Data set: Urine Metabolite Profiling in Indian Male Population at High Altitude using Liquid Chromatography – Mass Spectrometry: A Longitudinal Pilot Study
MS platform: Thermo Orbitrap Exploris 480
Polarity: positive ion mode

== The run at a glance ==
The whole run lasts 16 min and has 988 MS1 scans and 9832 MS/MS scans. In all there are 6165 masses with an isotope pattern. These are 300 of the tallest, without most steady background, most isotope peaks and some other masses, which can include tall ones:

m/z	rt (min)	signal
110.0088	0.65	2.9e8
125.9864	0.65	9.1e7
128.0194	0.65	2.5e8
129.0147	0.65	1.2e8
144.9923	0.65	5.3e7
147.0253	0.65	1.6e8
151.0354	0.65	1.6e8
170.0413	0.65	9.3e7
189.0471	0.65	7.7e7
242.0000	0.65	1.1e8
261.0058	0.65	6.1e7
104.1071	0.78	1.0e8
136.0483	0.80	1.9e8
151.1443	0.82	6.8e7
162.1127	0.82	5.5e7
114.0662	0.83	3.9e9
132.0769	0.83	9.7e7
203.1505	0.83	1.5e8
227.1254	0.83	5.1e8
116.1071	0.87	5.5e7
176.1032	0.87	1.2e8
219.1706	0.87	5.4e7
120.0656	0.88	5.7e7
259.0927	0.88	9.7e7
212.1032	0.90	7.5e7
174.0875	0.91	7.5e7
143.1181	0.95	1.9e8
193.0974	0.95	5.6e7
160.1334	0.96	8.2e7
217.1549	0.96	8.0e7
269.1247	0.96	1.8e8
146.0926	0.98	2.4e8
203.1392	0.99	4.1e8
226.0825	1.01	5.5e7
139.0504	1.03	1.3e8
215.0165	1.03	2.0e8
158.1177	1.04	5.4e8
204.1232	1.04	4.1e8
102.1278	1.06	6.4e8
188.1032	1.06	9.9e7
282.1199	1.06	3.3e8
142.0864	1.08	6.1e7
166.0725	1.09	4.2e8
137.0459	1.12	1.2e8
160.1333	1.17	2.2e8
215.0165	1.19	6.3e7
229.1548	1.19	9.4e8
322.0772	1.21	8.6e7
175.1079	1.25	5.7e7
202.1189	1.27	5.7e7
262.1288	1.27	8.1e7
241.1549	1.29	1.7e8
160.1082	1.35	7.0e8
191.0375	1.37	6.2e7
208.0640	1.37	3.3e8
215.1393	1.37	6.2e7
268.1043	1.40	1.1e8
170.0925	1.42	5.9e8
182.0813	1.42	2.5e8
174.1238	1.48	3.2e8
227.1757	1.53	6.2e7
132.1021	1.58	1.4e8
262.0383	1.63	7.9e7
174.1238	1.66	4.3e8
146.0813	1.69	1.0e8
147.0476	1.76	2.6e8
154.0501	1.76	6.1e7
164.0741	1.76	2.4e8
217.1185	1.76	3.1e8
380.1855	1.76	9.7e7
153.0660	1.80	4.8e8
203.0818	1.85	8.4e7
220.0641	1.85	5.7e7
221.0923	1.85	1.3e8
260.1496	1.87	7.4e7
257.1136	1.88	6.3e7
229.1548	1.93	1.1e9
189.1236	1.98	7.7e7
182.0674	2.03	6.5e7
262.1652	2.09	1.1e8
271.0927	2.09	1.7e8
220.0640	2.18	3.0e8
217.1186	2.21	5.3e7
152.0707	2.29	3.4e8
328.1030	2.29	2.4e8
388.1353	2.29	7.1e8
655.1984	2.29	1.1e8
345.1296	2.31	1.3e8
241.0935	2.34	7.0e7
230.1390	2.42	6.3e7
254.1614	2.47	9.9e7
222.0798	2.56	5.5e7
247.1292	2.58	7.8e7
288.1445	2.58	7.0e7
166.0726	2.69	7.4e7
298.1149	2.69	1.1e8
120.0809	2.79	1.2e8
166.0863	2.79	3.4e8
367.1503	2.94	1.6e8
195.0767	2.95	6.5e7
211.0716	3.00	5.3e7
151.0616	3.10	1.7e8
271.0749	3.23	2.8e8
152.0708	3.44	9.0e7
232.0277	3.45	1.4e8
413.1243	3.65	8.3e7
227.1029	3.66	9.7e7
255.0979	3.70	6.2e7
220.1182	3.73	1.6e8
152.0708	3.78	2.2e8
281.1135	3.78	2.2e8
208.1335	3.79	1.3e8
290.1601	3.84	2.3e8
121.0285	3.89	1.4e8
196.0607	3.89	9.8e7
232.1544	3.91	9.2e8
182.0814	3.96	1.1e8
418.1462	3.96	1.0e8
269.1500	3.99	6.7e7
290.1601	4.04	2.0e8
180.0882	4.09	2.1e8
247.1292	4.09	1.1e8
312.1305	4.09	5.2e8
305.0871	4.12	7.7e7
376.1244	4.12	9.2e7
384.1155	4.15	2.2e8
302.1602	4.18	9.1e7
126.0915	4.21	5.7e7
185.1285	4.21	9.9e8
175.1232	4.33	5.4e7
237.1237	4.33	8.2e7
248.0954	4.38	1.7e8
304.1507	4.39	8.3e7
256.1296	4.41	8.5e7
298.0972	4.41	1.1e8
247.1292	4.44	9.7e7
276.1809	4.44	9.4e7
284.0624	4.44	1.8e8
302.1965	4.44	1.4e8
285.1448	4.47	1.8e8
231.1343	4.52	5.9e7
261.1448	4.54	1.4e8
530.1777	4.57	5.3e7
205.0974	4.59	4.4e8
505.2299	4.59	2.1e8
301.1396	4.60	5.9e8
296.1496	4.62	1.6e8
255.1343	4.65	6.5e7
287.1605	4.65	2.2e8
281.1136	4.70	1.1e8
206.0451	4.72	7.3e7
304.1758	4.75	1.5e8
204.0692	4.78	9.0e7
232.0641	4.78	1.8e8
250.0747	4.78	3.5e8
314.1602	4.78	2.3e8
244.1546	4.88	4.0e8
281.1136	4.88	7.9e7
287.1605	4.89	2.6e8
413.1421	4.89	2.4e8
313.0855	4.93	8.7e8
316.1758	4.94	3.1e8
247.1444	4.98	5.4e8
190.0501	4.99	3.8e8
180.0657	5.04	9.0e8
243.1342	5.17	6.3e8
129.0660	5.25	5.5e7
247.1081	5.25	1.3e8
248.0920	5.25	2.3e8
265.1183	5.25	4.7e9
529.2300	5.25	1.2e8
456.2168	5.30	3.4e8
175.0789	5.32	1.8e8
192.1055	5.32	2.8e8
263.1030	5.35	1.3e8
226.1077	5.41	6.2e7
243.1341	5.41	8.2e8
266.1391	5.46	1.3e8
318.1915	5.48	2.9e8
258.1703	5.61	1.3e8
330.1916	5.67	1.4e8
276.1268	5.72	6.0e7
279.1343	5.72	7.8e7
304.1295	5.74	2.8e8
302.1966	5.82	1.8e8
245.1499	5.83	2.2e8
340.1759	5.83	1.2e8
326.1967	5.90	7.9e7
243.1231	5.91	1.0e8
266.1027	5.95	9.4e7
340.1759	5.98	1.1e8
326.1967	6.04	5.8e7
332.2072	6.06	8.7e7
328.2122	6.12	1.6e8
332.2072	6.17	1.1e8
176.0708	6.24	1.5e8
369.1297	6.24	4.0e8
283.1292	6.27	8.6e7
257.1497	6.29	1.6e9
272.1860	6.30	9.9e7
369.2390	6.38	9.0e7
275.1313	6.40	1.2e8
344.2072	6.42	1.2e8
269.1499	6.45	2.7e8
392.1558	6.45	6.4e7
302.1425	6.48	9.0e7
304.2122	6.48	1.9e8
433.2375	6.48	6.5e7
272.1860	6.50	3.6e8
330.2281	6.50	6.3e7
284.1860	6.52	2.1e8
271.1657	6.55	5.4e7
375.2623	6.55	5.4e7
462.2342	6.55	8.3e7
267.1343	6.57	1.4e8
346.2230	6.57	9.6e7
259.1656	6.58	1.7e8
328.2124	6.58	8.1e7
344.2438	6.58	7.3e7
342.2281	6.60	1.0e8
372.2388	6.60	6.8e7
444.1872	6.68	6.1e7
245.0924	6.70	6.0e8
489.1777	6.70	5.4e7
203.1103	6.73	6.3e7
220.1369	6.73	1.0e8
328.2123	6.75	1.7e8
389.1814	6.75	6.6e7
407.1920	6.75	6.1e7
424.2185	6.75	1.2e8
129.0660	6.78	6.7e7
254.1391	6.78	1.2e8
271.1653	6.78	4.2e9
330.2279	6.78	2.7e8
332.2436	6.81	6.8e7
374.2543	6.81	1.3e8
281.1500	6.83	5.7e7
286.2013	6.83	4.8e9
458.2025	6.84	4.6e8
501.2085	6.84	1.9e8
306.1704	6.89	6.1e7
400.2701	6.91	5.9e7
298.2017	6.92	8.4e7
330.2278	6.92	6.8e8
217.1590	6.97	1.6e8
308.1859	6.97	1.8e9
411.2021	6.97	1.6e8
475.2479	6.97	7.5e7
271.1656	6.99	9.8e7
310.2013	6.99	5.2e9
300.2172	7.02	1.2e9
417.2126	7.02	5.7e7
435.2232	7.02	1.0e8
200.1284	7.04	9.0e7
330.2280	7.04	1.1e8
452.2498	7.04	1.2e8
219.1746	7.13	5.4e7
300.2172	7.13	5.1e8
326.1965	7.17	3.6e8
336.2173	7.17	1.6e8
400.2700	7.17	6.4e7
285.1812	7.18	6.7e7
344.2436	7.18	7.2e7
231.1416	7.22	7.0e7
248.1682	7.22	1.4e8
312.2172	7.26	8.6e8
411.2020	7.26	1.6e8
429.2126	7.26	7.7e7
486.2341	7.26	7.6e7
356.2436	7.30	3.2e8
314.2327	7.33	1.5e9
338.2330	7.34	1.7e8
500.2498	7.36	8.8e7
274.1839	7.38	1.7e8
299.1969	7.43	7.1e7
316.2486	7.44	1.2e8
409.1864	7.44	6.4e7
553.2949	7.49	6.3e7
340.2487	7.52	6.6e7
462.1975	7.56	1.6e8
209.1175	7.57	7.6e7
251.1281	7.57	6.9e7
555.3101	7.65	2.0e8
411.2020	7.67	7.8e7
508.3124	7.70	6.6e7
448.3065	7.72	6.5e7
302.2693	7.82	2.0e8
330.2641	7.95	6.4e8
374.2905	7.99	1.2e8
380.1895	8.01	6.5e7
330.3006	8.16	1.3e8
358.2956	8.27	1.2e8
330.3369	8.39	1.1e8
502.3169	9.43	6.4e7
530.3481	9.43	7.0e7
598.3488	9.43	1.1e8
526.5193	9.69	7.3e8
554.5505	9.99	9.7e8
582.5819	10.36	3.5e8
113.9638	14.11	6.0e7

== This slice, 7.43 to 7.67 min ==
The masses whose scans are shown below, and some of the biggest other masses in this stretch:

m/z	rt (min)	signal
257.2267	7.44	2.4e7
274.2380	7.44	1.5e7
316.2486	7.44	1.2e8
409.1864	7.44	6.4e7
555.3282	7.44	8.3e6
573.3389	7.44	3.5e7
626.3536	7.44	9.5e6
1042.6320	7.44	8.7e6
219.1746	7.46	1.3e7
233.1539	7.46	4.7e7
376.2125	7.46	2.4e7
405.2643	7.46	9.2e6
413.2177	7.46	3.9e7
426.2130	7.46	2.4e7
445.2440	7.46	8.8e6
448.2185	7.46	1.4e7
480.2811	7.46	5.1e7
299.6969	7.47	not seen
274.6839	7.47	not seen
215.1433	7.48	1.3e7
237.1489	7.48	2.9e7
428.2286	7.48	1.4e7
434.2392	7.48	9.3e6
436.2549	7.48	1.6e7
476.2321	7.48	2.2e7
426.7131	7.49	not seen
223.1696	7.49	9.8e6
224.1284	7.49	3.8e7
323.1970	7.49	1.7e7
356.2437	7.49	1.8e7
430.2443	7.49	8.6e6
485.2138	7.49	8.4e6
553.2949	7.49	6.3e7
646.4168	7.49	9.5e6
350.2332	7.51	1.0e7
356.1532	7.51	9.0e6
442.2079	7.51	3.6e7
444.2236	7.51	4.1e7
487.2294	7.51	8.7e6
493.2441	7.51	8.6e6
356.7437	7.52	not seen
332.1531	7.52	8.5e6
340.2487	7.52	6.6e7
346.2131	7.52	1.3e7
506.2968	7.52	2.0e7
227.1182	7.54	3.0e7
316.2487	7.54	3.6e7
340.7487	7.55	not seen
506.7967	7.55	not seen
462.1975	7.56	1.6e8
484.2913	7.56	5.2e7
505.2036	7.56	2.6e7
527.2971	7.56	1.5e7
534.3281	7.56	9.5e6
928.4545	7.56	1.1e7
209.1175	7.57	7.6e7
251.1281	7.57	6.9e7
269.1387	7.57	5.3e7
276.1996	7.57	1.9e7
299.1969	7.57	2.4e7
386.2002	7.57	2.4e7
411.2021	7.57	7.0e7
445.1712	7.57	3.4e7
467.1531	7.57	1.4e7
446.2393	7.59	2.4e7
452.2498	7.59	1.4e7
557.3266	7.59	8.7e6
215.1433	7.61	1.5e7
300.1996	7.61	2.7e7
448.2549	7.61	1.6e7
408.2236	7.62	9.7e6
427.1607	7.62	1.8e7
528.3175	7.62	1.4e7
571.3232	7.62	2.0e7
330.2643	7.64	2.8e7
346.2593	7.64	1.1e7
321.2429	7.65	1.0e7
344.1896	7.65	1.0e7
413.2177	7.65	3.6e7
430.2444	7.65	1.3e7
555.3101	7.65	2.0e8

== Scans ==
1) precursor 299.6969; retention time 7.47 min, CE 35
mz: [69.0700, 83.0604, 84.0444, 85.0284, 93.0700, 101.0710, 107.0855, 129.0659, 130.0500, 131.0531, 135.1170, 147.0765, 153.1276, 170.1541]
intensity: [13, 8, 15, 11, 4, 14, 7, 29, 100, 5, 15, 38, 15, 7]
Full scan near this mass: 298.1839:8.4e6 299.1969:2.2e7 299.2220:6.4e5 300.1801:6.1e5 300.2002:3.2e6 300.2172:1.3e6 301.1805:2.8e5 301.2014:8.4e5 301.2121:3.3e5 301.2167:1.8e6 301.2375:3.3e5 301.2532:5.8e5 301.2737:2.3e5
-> Small ions: 85.0284 C4H5O2+, 84.0444 C4H6NO+, 83.0604 C4H7N2+, 69.0700 C5H9+. Commonly read as 84.0444 (glutamate or glutamine fragment), though other structures fit.

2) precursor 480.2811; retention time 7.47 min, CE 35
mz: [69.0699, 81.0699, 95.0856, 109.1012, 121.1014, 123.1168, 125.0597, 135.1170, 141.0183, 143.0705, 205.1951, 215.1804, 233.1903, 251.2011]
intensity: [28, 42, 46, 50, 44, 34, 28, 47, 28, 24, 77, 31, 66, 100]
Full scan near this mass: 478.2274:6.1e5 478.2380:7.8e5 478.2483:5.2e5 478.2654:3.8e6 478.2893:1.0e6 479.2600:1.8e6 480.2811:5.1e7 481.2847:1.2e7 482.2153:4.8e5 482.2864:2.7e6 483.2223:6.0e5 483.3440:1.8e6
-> C22H42NO10+; most likely C22H38O10 as [M+NH4]+. No structure assigned. Confidence 0.71.
Peaks: 69.0699 C5H9+; 81.0699 C6H9+; 95.0856 C7H11+; 109.1012 C8H13+; 121.1014 C9H13+; 123.1168 C9H15+; 125.0597 C7H9O2+; 135.1170 C10H15+; 141.0183 C6H5O4+; 143.0705 C7H11O3+; 205.1951 C15H25+; 215.1804 C16H23+; 233.1903 C16H25O+; 251.2011 C16H27O2+

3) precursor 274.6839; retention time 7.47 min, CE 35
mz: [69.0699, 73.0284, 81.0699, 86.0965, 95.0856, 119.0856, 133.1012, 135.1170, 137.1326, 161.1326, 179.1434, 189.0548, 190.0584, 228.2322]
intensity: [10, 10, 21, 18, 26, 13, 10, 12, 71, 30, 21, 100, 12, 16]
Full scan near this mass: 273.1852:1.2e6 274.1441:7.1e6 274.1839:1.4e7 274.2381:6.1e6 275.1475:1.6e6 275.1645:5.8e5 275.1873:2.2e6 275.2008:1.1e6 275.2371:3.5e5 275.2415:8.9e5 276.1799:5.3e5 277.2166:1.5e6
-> Small ions: 73.0284 C3H5O2+, 69.0699 C5H9+.

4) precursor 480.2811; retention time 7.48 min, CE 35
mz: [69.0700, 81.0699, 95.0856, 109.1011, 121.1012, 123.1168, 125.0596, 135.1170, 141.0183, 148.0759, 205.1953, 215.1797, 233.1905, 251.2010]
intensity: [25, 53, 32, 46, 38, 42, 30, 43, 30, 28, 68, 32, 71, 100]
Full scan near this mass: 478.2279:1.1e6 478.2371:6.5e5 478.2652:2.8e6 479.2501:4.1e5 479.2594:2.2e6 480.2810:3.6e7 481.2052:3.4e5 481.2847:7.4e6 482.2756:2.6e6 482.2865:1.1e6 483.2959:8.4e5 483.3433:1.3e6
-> Best ion formula, uncertain: C22H42NO10+. Confidence 0.73.
Peaks: 69.0700 C5H9+; 81.0699 C6H9+; 95.0856 C7H11+; 109.1011 C8H13+; 121.1012 C9H13+; 123.1168 C9H15+; 125.0596 C7H9O2+; 135.1170 C10H15+; 141.0183 C6H5O4+; 205.1953 C15H25+; 215.1797 C16H23+; 233.1905 C16H25O+; 251.2010 C16H27O2+

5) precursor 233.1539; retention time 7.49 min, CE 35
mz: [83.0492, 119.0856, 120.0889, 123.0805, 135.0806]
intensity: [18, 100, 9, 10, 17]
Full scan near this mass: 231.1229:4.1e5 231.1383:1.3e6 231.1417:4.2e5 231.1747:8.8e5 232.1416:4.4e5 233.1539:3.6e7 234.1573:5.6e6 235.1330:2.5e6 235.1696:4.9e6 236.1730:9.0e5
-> Composition C15H21O2+; not identified further. Confidence 1.00.
Peaks: 83.0492 C5H7O+; 119.0856 C9H11+; 123.0805 C8H11O+; 135.0806 C9H11O+ (C6H10O lost)

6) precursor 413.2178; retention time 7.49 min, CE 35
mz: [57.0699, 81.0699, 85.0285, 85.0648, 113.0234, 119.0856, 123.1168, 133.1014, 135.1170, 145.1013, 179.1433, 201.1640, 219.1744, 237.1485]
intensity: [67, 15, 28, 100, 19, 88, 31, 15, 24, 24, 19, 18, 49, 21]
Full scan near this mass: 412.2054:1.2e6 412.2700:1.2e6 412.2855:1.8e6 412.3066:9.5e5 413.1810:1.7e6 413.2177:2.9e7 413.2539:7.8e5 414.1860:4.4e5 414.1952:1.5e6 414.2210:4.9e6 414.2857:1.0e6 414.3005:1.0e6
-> Formula C21H32O8 ([M+H]+), rings plus double bonds: 6. No structure assigned.
Peaks: 57.0699 C4H9+; 81.0699 C6H9+; 85.0285 C4H5O2+; 85.0648 C5H9O+; 113.0234 C5H5O3+; 119.0856 C9H11+; 123.1168 C9H15+; 133.1014 C10H13+; 135.1170 C10H15+; 145.1013 C11H13+; 179.1433 C12H19O+; 201.1640 C15H21+; 219.1744 C15H23O+; 237.1485 C14H21O3+

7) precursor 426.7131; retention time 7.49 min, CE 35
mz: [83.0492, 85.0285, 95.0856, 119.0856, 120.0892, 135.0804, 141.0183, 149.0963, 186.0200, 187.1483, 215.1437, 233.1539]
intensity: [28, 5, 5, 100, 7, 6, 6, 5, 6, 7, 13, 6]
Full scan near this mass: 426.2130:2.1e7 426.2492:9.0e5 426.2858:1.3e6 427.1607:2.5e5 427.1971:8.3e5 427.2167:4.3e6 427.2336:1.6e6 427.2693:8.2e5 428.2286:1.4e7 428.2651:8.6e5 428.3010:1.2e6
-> Small ions: 141.0183 C6H5O4+, 135.0804 C9H11O+, 119.0856 C9H11+, 95.0856 C7H11+, 85.0285 C4H5O2+, 83.0492 C5H7O+.

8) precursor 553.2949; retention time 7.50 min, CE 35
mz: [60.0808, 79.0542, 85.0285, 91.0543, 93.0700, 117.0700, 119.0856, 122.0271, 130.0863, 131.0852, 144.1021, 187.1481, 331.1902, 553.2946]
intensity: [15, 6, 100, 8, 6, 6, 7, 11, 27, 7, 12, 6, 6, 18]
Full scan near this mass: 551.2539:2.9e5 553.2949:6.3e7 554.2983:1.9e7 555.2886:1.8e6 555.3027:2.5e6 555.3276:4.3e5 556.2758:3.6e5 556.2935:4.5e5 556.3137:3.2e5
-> Ranked ion formulas (unconfirmed): C28H45N2O7S+ 0.74. If C28H45N2O7S+: assigned ions: 331.1902 C20H27O4+, 187.1481 C14H19+, 144.1021 C7H14NO2+, 131.0852 C10H11+, 130.0863 C6H12NO2+, 122.0271 C3H8NO2S+, 119.0856 C9H11+, 117.0700 C9H9+, 93.0700 C7H9+, 91.0543 C7H7+, 85.0285 C4H5O2+, 79.0542 C6H7+, 60.0808 C3H10N+.

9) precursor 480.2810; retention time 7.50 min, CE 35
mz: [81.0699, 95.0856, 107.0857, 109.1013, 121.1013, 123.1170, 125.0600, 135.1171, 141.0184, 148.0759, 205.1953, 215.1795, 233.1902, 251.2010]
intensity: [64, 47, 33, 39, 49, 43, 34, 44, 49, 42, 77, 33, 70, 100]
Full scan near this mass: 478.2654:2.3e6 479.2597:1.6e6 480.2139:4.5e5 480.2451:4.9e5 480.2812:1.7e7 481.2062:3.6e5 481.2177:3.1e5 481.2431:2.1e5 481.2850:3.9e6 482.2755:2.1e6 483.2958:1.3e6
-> Best ion formula, uncertain: C22H42NO10+. Confidence 0.73.
Peaks: 81.0699 C6H9+; 95.0856 C7H11+; 107.0857 C8H11+; 109.1013 C8H13+; 121.1013 C9H13+; 123.1170 C9H15+; 125.0600 C7H9O2+; 135.1171 C10H15+; 141.0184 C6H5O4+; 205.1953 C15H25+; 215.1795 C16H23+; 233.1902 C16H25O+; 251.2010 C16H27O2+

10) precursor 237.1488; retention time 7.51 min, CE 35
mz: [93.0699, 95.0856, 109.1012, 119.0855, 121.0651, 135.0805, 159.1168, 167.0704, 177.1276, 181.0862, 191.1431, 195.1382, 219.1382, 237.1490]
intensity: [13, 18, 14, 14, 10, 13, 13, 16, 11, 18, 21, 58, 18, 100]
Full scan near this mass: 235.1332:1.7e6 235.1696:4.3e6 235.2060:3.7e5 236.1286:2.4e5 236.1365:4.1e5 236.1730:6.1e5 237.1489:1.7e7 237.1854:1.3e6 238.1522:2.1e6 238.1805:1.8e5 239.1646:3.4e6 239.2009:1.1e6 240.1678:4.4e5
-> Appears at about the same time as scan 6, whose fragments include this mass, so it may be a piece formed before the scan. From this scan alone: Composition C14H21O3+; not identified further. Confidence 0.99.
Peaks: 93.0699 C7H9+; 95.0856 C7H11+; 109.1012 C8H13+; 119.0855 C9H11+; 121.0651 C8H9O+; 135.0805 C9H11O+; 159.1168 C12H15+ (C2H6O3 lost); 167.0704 C9H11O3+ (C5H10 lost); 177.1276 C12H17O+ (C2H4O2 lost); 181.0862 C10H13O3+ (C4H8 lost); 191.1431 C13H19O+ (CH2O2 lost); 195.1382 C12H19O2+ (C2H2O lost); 219.1382 C14H19O2+ (H2O lost); 237.1490 C14H21O3+ (precursor)

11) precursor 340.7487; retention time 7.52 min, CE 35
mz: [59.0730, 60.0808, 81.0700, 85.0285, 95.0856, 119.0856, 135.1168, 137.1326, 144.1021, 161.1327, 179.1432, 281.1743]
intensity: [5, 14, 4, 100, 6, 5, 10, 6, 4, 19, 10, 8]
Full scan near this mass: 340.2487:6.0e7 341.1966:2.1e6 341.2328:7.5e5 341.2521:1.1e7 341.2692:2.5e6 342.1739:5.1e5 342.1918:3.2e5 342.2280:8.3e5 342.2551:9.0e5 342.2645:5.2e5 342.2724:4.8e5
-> Small ions: 137.1326 C10H17+, 135.1168 C10H15+, 119.0856 C9H11+, 95.0856 C7H11+, 85.0285 C4H5O2+, 60.0808 C3H10N+. Commonly read as 85.0285 (the acylcarnitine marker), though other structures fit.

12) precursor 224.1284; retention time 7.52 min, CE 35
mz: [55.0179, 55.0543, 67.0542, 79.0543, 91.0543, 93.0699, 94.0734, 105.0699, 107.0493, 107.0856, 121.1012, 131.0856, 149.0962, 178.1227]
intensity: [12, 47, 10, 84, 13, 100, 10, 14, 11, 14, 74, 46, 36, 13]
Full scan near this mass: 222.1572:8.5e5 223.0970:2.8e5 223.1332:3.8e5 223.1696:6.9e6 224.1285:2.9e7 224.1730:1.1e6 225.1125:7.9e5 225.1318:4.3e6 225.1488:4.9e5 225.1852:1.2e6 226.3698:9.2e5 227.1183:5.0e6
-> Composition C12H18NO3+; not identified further. Confidence 1.00. Class: Carboxylic acids and derivatives.
Peaks: 55.0179 C3H3O+; 55.0543 C4H7+; 67.0542 C5H7+; 79.0543 C6H7+; 91.0543 C7H7+; 93.0699 C7H9+; 105.0699 C8H9+; 107.0493 C7H7O+; 107.0856 C8H11+; 121.1012 C9H13+; 131.0856 C10H11+ (C2H7NO3 lost); 149.0962 C10H13O+ (C2H5NO2 lost); 178.1227 C11H16NO+ (CH2O2 lost)

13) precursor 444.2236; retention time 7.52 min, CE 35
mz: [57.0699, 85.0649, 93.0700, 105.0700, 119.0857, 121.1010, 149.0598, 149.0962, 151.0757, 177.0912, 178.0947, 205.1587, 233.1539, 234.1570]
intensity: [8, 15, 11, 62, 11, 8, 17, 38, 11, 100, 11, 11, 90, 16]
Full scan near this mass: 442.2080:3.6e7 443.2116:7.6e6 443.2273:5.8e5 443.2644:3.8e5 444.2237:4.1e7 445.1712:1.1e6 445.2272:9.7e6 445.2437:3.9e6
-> Best ion formula, uncertain: C21H34NO9+. Confidence 0.63.
Peaks: 57.0699 C4H9+; 85.0649 C5H9O+; 93.0700 C7H9+; 105.0700 C8H9+; 119.0857 C9H11+; 121.1010 C9H13+; 149.0598 C9H9O2+; 149.0962 C10H13O+; 151.0757 C9H11O2+; 177.0912 C11H13O2+; 205.1587 C14H21O+; 233.1539 C15H21O2+

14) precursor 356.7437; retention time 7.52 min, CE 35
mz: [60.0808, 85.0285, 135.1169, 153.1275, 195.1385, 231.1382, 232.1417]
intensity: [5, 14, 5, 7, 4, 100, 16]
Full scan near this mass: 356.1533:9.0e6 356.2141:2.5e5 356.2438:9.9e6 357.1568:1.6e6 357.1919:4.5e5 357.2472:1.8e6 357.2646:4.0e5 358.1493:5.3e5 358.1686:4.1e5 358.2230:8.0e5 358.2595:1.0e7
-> Small ions: 153.1275 C10H17O+, 135.1169 C10H15+, 85.0285 C4H5O2+, 60.0808 C3H10N+.

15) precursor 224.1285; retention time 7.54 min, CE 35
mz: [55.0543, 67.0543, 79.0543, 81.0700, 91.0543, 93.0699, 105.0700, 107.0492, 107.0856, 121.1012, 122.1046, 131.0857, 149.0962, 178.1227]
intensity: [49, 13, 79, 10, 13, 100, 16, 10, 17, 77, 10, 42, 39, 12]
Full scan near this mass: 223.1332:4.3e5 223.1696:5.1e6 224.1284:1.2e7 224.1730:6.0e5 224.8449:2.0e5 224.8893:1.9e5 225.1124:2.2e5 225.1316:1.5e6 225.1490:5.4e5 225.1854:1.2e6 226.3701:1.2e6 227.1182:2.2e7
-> Composition C12H18NO3+; not identified further. Confidence 1.00. Class: Carboxylic acids and derivatives.
Peaks: 55.0543 C4H7+; 67.0543 C5H7+; 79.0543 C6H7+; 81.0700 C6H9+; 91.0543 C7H7+; 93.0699 C7H9+; 105.0700 C8H9+; 107.0492 C7H7O+; 107.0856 C8H11+; 121.1012 C9H13+; 131.0857 C10H11+ (C2H7NO3 lost); 149.0962 C10H13O+ (C2H5NO2 lost); 178.1227 C11H16NO+ (CH2O2 lost)

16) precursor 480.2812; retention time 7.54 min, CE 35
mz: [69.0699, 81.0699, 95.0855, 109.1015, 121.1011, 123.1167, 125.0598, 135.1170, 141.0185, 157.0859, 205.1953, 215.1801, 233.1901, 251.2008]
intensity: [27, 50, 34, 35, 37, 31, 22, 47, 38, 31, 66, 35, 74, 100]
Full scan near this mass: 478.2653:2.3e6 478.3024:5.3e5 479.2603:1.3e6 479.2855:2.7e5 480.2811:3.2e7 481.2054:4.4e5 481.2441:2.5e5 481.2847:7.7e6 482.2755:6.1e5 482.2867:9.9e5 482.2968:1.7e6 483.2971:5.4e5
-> C22H42NO10+; most likely C22H38O10 as [M+NH4]+. No structure assigned. Confidence 0.72.
Peaks: 69.0699 C5H9+; 81.0699 C6H9+; 95.0855 C7H11+; 109.1015 C8H13+; 121.1011 C9H13+; 123.1167 C9H15+; 125.0598 C7H9O2+; 135.1170 C10H15+; 141.0185 C6H5O4+; 157.0859 C8H13O3+; 205.1953 C15H25+; 215.1801 C16H23+; 233.1901 C16H25O+; 251.2008 C16H27O2+

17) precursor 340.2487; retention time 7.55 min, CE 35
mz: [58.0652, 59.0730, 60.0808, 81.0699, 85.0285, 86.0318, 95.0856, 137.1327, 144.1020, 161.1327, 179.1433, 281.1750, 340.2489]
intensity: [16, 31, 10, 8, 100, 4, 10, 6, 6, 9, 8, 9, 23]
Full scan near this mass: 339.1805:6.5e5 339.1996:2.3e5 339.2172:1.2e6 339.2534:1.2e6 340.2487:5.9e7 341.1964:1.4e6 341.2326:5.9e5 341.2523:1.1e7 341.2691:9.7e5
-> acylcarnitine; CAR 12:2; C19H33NO4; [M+H]+. The chain is known only by its carbons and double bonds.
Peaks: 58.0652 C3H8N+; 60.0808 C3H10N+; 81.0699 C6H9+; 85.0285 C4H5O2+; 95.0856 C7H11+; 137.1327 C10H17+; 144.1020 C7H14NO2+; 161.1327 C12H17+; 179.1433 C12H19O+; 281.1750 C16H25O4+ (C3H9N lost); 340.2489 C19H34NO4+ (precursor)

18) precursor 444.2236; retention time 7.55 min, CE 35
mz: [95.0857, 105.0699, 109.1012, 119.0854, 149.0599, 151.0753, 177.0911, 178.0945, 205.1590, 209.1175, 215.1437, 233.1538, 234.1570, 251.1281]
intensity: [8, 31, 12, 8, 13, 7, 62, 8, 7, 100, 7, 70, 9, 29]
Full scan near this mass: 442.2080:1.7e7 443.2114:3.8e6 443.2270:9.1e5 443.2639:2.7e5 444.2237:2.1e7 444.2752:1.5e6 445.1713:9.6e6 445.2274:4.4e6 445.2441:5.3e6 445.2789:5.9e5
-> Best ion formula, uncertain: C21H34NO9+. The call may need more than this one scan. Confidence 0.57.
Peaks: 95.0857 C7H11+; 105.0699 C8H9+; 109.1012 C8H13+; 119.0854 C9H11+; 149.0599 C9H9O2+; 151.0753 C9H11O2+; 177.0911 C11H13O2+; 205.1590 C14H21O+; 209.1175 C12H17O3+; 215.1437 C15H19O+; 233.1538 C15H21O2+; 251.1281 C14H19O4+

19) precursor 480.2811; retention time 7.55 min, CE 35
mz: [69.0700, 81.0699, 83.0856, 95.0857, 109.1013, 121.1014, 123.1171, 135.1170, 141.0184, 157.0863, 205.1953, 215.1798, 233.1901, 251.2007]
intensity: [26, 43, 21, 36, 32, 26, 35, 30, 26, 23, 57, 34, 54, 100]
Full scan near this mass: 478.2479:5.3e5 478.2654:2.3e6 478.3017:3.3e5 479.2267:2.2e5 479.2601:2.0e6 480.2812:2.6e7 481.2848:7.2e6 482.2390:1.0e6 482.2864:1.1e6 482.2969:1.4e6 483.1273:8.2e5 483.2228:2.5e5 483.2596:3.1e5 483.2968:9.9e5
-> Best ion formula, uncertain: C22H42NO10+. Confidence 0.73.
Peaks: 69.0700 C5H9+; 81.0699 C6H9+; 83.0856 C6H11+; 95.0857 C7H11+; 109.1013 C8H13+; 121.1014 C9H13+; 123.1171 C9H15+; 135.1170 C10H15+; 141.0184 C6H5O4+; 157.0863 C8H13O3+; 205.1953 C15H25+; 215.1798 C16H23+; 233.1901 C16H25O+; 251.2007 C16H27O2+

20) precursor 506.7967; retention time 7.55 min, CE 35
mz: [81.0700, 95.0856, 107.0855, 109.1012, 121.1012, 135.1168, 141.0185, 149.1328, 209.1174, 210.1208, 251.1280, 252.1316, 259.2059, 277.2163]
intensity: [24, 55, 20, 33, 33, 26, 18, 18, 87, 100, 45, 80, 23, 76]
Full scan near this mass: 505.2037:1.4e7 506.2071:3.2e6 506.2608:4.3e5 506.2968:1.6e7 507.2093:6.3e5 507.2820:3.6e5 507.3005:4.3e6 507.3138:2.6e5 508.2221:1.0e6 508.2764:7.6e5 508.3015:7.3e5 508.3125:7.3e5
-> Small ions: 149.1328 C11H17+, 141.0185 C6H5O4+, 135.1168 C10H15+, 121.1012 C9H13+, 109.1012 C8H13+, 107.0855 C8H11+, 95.0856 C7H11+, 81.0700 C6H9+.

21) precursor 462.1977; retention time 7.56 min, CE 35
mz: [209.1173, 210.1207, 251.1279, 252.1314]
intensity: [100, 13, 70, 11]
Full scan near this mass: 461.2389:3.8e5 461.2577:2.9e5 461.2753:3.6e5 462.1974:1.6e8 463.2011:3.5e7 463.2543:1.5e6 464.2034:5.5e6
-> C20H32NO11+; most likely C20H28O11 as [M+NH4]+. No structure assigned. Confidence 0.99.
Peaks: 209.1173 C12H17O3+; 251.1279 C14H19O4+

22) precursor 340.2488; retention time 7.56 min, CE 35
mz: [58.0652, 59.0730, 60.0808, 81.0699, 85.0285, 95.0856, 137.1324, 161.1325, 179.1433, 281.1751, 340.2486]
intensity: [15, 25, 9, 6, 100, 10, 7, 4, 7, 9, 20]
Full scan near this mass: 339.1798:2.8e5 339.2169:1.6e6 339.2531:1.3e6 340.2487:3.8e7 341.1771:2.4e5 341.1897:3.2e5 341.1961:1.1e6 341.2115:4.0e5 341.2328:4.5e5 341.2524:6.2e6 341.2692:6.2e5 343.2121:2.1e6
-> Level 3: CAR 12:2 | C19H33NO4 | [M+H]+. Double-bond position and branching are not determined.
Peaks: 58.0652 C3H8N+; 60.0808 C3H10N+; 81.0699 C6H9+; 85.0285 C4H5O2+; 95.0856 C7H11+; 137.1324 C10H17+; 161.1325 C12H17+; 179.1433 C12H19O+; 281.1751 C16H25O4+ (C3H9N lost); 340.2486 C19H34NO4+ (precursor)

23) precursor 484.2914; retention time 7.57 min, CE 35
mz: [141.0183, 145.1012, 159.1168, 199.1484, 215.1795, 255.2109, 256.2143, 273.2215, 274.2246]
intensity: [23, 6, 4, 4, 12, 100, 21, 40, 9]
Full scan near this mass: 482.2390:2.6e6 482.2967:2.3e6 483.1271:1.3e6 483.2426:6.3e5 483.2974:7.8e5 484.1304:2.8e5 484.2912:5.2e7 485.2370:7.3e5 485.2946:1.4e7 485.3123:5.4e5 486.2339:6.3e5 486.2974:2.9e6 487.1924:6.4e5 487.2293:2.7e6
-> Likely Androsterone glucuronide, CC12CCC3C(CCC4CC(OC5OC(C(=O)O)C(O)C(O)C5O)CCC43C)C1CCC2=O or a close isomer (C25H38O8, [M+NH4]+). Confidence 0.75. Class: Steroids and steroid derivatives.
Peaks: 141.0183 C6H5O4+; 145.1012 C11H13+; 159.1168 C12H15+; 199.1484 C15H19+; 215.1795 C16H23+; 255.2109 C19H27+; 273.2215 C19H29O+

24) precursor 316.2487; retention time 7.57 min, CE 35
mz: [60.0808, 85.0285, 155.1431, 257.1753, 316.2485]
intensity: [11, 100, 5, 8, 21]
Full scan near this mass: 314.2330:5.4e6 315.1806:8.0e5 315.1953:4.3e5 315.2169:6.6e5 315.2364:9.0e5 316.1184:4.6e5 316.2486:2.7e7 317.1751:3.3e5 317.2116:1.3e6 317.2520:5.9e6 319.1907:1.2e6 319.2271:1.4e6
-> CAR 10:0, C17H33NO4, [M+H]+ (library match). Belongs to acylcarnitine.
Peaks: 60.0808 C3H10N+; 85.0285 C4H5O2+; 155.1431 C10H19O+; 257.1753 C14H25O4+ (C3H9N lost); 316.2485 C17H34NO4+ (precursor)

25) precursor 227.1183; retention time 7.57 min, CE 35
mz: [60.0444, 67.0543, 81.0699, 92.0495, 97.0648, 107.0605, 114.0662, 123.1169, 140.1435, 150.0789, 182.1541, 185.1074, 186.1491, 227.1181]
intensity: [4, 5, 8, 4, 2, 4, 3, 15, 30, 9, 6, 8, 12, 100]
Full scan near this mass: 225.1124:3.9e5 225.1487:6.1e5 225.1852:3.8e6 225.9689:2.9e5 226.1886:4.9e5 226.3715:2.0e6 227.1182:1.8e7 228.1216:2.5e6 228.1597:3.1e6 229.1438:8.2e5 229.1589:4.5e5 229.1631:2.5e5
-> Composition C14H15N2O+; not identified further.

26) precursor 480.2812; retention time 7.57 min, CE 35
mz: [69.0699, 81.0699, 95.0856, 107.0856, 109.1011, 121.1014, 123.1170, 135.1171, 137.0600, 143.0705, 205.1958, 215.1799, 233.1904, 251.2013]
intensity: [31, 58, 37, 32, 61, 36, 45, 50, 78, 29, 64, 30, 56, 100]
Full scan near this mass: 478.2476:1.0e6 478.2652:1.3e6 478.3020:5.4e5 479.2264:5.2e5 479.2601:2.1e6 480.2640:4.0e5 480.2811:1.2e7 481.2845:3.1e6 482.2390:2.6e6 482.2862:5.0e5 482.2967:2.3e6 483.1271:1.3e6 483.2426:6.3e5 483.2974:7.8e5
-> C22H42NO10+; most likely C22H38O10 as [M+NH4]+. No structure assigned. Confidence 0.74.
Peaks: 69.0699 C5H9+; 81.0699 C6H9+; 95.0856 C7H11+; 107.0856 C8H11+; 109.1011 C8H13+; 121.1014 C9H13+; 123.1170 C9H15+; 135.1171 C10H15+; 137.0600 C8H9O2+; 143.0705 C7H11O3+; 205.1958 C15H25+; 215.1799 C16H23+; 233.1904 C16H25O+; 251.2013 C16H27O2+

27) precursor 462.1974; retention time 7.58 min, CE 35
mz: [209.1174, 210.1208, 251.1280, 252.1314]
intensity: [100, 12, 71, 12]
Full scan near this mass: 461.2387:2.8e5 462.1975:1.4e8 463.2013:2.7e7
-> C20H32NO11+; most likely C20H28O11 as [M+NH4]+. No structure assigned. Confidence 0.99.
Peaks: 209.1174 C12H17O3+; 251.1280 C14H19O4+

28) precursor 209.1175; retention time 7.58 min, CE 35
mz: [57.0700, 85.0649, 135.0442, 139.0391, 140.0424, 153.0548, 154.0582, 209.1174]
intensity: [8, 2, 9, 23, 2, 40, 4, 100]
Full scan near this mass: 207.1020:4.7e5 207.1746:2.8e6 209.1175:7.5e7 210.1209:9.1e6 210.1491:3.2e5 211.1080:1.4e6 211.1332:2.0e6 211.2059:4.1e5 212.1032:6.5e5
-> Elutes with scan 21, whose fragments include this mass, so it may be a piece formed before the scan. Without that clue: Composition C12H17O3+; not identified further. Confidence 1.00.
Peaks: 57.0700 C4H9+; 85.0649 C5H9O+; 135.0442 C8H7O2+ (C4H10O lost); 139.0391 C7H7O3+ (C5H10 lost); 153.0548 C8H9O3+ (C4H8 lost); 209.1174 C12H17O3+ (precursor)

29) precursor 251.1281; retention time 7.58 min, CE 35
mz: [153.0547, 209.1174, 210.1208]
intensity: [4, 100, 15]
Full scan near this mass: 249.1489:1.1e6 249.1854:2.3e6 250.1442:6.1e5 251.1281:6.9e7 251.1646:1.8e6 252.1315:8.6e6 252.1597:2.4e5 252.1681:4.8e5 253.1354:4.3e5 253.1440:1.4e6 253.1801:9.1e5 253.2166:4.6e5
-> Elutes with scan 21, whose fragments include this mass, so it may be a piece formed before the scan. Going by this scan only: Composition C14H19O4+; not identified further. Confidence 0.99.
Peaks: 153.0547 C8H9O3+ (C6H10O lost); 209.1174 C12H17O3+ (C2H2O lost)
Structure candidates for C14H20O5 [M+H-H2O]+, most likely first: CCCCCc1oc(CCC(=O)O)c(C(=O)O)c1C, p=0.25; other, p=0.75

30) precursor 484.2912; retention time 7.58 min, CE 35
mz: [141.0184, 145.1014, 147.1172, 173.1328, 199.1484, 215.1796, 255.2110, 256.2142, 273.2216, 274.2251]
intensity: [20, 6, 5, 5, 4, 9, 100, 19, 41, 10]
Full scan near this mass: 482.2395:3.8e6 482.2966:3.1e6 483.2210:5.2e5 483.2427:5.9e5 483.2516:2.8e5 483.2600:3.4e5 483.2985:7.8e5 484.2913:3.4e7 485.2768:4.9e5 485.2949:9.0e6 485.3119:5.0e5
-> Likely Androsterone glucuronide, CC12CCC3C(CCC4CC(OC5OC(C(=O)O)C(O)C(O)C5O)CCC43C)C1CCC2=O or a close isomer (C25H38O8, [M+NH4]+). Confidence 0.75. Class: Steroids and steroid derivatives.
Peaks: 141.0184 C6H5O4+; 145.1014 C11H13+; 147.1172 C11H15+; 173.1328 C13H17+; 199.1484 C15H19+; 215.1796 C16H23+; 255.2110 C19H27+; 273.2216 C19H29O+

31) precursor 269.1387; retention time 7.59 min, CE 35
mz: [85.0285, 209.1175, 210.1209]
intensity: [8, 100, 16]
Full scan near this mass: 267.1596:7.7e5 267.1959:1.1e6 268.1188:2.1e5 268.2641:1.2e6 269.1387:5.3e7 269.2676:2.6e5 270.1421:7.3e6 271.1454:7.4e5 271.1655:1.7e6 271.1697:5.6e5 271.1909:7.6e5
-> [M+H]+ of C14H20O5; best candidate, uncertain: CCCCCc1oc(CCC(=O)O)c(C(=O)O)c1C. Confidence 0.61.
Peaks: 85.0285 C4H5O2+; 209.1175 C12H17O3+ (C2H4O2 lost)
Structure candidates for C14H20O5 [M+H]+, most likely first: CCCCCc1oc(CCC(=O)O)c(C(=O)O)c1C, p=0.61; other, p=0.39

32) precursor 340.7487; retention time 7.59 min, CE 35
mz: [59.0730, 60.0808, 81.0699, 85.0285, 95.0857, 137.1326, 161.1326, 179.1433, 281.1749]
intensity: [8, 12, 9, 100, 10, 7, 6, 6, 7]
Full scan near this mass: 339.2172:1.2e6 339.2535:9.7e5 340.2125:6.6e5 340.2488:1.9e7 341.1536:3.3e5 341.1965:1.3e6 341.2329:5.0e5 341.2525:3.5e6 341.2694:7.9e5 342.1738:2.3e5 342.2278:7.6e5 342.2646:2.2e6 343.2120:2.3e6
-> Small ions: 137.1326 C10H17+, 95.0857 C7H11+, 85.0285 C4H5O2+, 81.0699 C6H9+, 60.0808 C3H10N+. Commonly read as 85.0285 (the acylcarnitine marker), though other structures fit.

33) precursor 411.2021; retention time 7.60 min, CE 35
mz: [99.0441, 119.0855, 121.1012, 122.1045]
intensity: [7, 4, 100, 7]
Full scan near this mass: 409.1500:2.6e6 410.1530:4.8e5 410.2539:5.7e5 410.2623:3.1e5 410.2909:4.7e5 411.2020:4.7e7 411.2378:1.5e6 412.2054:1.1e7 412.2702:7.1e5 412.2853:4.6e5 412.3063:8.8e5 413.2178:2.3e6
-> Best ion formula, uncertain: C21H31O8+. Confidence 0.83.
Peaks: 99.0441 C5H7O2+; 119.0855 C9H11+; 121.1012 C9H13+

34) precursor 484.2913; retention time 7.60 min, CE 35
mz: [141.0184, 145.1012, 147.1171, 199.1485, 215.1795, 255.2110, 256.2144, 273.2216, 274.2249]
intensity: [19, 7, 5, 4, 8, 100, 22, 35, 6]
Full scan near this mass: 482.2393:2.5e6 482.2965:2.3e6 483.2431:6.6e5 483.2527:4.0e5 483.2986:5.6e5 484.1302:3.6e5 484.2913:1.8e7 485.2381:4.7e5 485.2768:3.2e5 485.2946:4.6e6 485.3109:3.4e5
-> Likely Androsterone glucuronide, CC12CCC3C(CCC4CC(OC5OC(C(=O)O)C(O)C(O)C5O)CCC43C)C1CCC2=O or a close isomer (C25H38O8, [M+NH4]+). Confidence 0.75.
Peaks: 141.0184 C6H5O4+; 145.1012 C11H13+; 147.1171 C11H15+; 199.1485 C15H19+; 215.1795 C16H23+; 255.2110 C19H27+; 273.2216 C19H29O+

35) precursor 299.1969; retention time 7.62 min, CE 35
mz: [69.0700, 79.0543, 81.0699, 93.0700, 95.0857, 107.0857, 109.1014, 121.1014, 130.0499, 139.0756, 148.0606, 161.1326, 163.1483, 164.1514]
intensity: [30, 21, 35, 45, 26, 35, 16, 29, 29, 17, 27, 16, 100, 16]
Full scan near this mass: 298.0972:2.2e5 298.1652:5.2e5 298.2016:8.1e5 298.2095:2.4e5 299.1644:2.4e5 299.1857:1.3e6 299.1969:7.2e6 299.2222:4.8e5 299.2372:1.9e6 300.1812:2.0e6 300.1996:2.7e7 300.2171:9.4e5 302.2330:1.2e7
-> Small ions: 163.1483 C12H19+, 161.1326 C12H17+, 148.0606 C5H10NO4+, 139.0756 C8H11O2+, 130.0499 C5H8NO3+, 121.1014 C9H13+, 109.1014 C8H13+, 107.0857 C8H11+, 95.0857 C7H11+, 93.0700 C7H9+, 81.0699 C6H9+, 79.0543 C6H7+, 69.0700 C5H9+.

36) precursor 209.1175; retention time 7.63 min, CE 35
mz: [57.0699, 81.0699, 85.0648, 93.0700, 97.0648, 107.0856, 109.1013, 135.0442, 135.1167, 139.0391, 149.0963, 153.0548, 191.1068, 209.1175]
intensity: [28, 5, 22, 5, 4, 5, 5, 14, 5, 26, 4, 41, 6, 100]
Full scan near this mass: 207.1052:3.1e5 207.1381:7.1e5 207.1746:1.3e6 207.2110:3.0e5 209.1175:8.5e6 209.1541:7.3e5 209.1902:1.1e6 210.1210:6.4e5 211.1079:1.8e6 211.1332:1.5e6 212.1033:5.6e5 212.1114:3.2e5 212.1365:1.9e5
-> Comes out with scan 31, which has this ion among its fragments, so it may be a piece formed before the scan. Going by this scan only: Composition C12H17O3+; not identified further. A better scan would help confirm this. Confidence 0.97.
Peaks: 57.0699 C4H9+; 81.0699 C6H9+; 85.0648 C5H9O+; 93.0700 C7H9+; 97.0648 C6H9O+; 107.0856 C8H11+; 109.1013 C8H13+; 135.0442 C8H7O2+ (C4H10O lost); 135.1167 C10H15+ (C2H2O3 lost); 139.0391 C7H7O3+ (C5H10 lost); 149.0963 C10H13O+ (C2H4O2 lost); 153.0548 C8H9O3+ (C4H8 lost); 191.1068 C12H15O2+ (H2O lost); 209.1175 C12H17O3+ (precursor)

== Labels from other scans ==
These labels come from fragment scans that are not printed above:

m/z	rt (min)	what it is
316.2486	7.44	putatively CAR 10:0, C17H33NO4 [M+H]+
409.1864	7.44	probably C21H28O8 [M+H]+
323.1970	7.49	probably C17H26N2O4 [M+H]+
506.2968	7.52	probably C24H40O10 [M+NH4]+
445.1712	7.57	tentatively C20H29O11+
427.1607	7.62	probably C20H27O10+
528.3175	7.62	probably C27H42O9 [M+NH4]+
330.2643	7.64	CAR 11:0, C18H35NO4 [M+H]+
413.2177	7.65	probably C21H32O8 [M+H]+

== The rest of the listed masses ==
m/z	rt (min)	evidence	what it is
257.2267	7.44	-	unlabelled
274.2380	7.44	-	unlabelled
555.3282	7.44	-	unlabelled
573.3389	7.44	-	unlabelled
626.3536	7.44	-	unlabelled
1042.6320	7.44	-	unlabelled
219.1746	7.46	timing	probably an in-source fragment of the molecule that gives 413.2177 (C21H32O8)
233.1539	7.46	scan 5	C15H21O2+
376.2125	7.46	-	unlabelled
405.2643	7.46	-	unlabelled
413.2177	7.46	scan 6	probably C21H32O8 [M+H]+
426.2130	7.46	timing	probably [M+NH4]+ of the molecule that gives 409.1864 (C21H28O8)
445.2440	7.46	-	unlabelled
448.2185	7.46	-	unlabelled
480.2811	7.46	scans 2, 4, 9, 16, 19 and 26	probably C22H38O10 [M+NH4]+
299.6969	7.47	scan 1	unlabelled
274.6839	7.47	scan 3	unlabelled
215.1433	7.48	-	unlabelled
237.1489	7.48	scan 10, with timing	C14H21O3+, probably an in-source fragment of the molecule that gives 413.2177 (C21H32O8)
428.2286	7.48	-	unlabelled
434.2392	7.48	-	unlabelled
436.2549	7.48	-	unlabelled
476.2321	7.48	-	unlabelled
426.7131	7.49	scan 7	unlabelled
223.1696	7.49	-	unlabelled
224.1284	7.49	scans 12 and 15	C12H18NO3+
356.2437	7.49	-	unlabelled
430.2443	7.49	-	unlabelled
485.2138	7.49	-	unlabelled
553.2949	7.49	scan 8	unlabelled
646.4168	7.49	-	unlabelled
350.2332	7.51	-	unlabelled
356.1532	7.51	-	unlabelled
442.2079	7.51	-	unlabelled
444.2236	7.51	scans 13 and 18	tentatively C21H34NO9+
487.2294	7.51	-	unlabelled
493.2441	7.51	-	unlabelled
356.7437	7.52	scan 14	unlabelled
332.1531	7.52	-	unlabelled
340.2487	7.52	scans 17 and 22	CAR 12:2, C19H33NO4 [M+H]+
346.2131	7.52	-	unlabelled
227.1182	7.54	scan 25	probably C14H15N2O+
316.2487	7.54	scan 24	putatively CAR 10:0, C17H33NO4 [M+H]+
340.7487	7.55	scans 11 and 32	unlabelled
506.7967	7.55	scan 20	unlabelled
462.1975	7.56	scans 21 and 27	probably C20H28O11 [M+NH4]+
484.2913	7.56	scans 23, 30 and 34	likely Androsterone glucuronide or an isomer, C25H38O8 [M+NH4]+
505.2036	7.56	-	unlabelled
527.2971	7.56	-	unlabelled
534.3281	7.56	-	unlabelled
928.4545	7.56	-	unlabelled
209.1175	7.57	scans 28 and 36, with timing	C12H17O3+, probably an in-source fragment of the molecule that gives 269.1387 (tentatively CCCCCc1oc(CCC(=O)O)c(C(=O)O)c1C)
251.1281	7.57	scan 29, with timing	probably [M+H-H2O]+ of the molecule that gives 269.1387 (tentatively CCCCCc1oc(CCC(=O)O)c(C(=O)O)c1C)
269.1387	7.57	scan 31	tentatively CCCCCc1oc(CCC(=O)O)c(C(=O)O)c1C, C14H20O5 [M+H]+
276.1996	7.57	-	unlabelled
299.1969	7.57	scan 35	unlabelled
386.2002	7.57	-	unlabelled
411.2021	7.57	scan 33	tentatively C21H31O8+
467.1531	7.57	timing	probably [M+Na]+ of the molecule that gives 462.1975 (C20H28O11)
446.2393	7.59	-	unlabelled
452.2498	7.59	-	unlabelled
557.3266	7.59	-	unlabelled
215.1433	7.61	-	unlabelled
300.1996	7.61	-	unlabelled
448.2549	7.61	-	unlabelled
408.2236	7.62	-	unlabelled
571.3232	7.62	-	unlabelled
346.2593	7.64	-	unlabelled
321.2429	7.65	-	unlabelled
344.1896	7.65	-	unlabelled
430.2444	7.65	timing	probably [M+NH4]+ of the molecule that gives 413.2177 (C21H32O8)
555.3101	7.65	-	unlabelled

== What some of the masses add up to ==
- At 7.44 min, 2 masses probably come from one molecule, C21H28O8: 409.1864 [M+H]+ and 426.2130 [M+NH4]+.
- At 7.46 min, 3 masses probably come from one molecule, C21H32O8: 413.2177 [M+H]+, 219.1746 fragment and 237.1489 fragment.
- At 7.56 min, 2 masses probably come from one molecule, C20H28O11: 462.1975 [M+NH4]+ and 467.1531 [M+Na]+.
- At 7.57 min, 3 masses probably come from one molecule, tentatively CCCCCc1oc(CCC(=O)O)c(C(=O)O)c1C (C14H20O5): 269.1387 [M+H]+, 251.1281 [M+H-H2O]+ and 209.1175 fragment.
- At 7.65 min, 2 masses probably come from one molecule, C21H32O8: 413.2177 [M+H]+ and 430.2444 [M+NH4]+.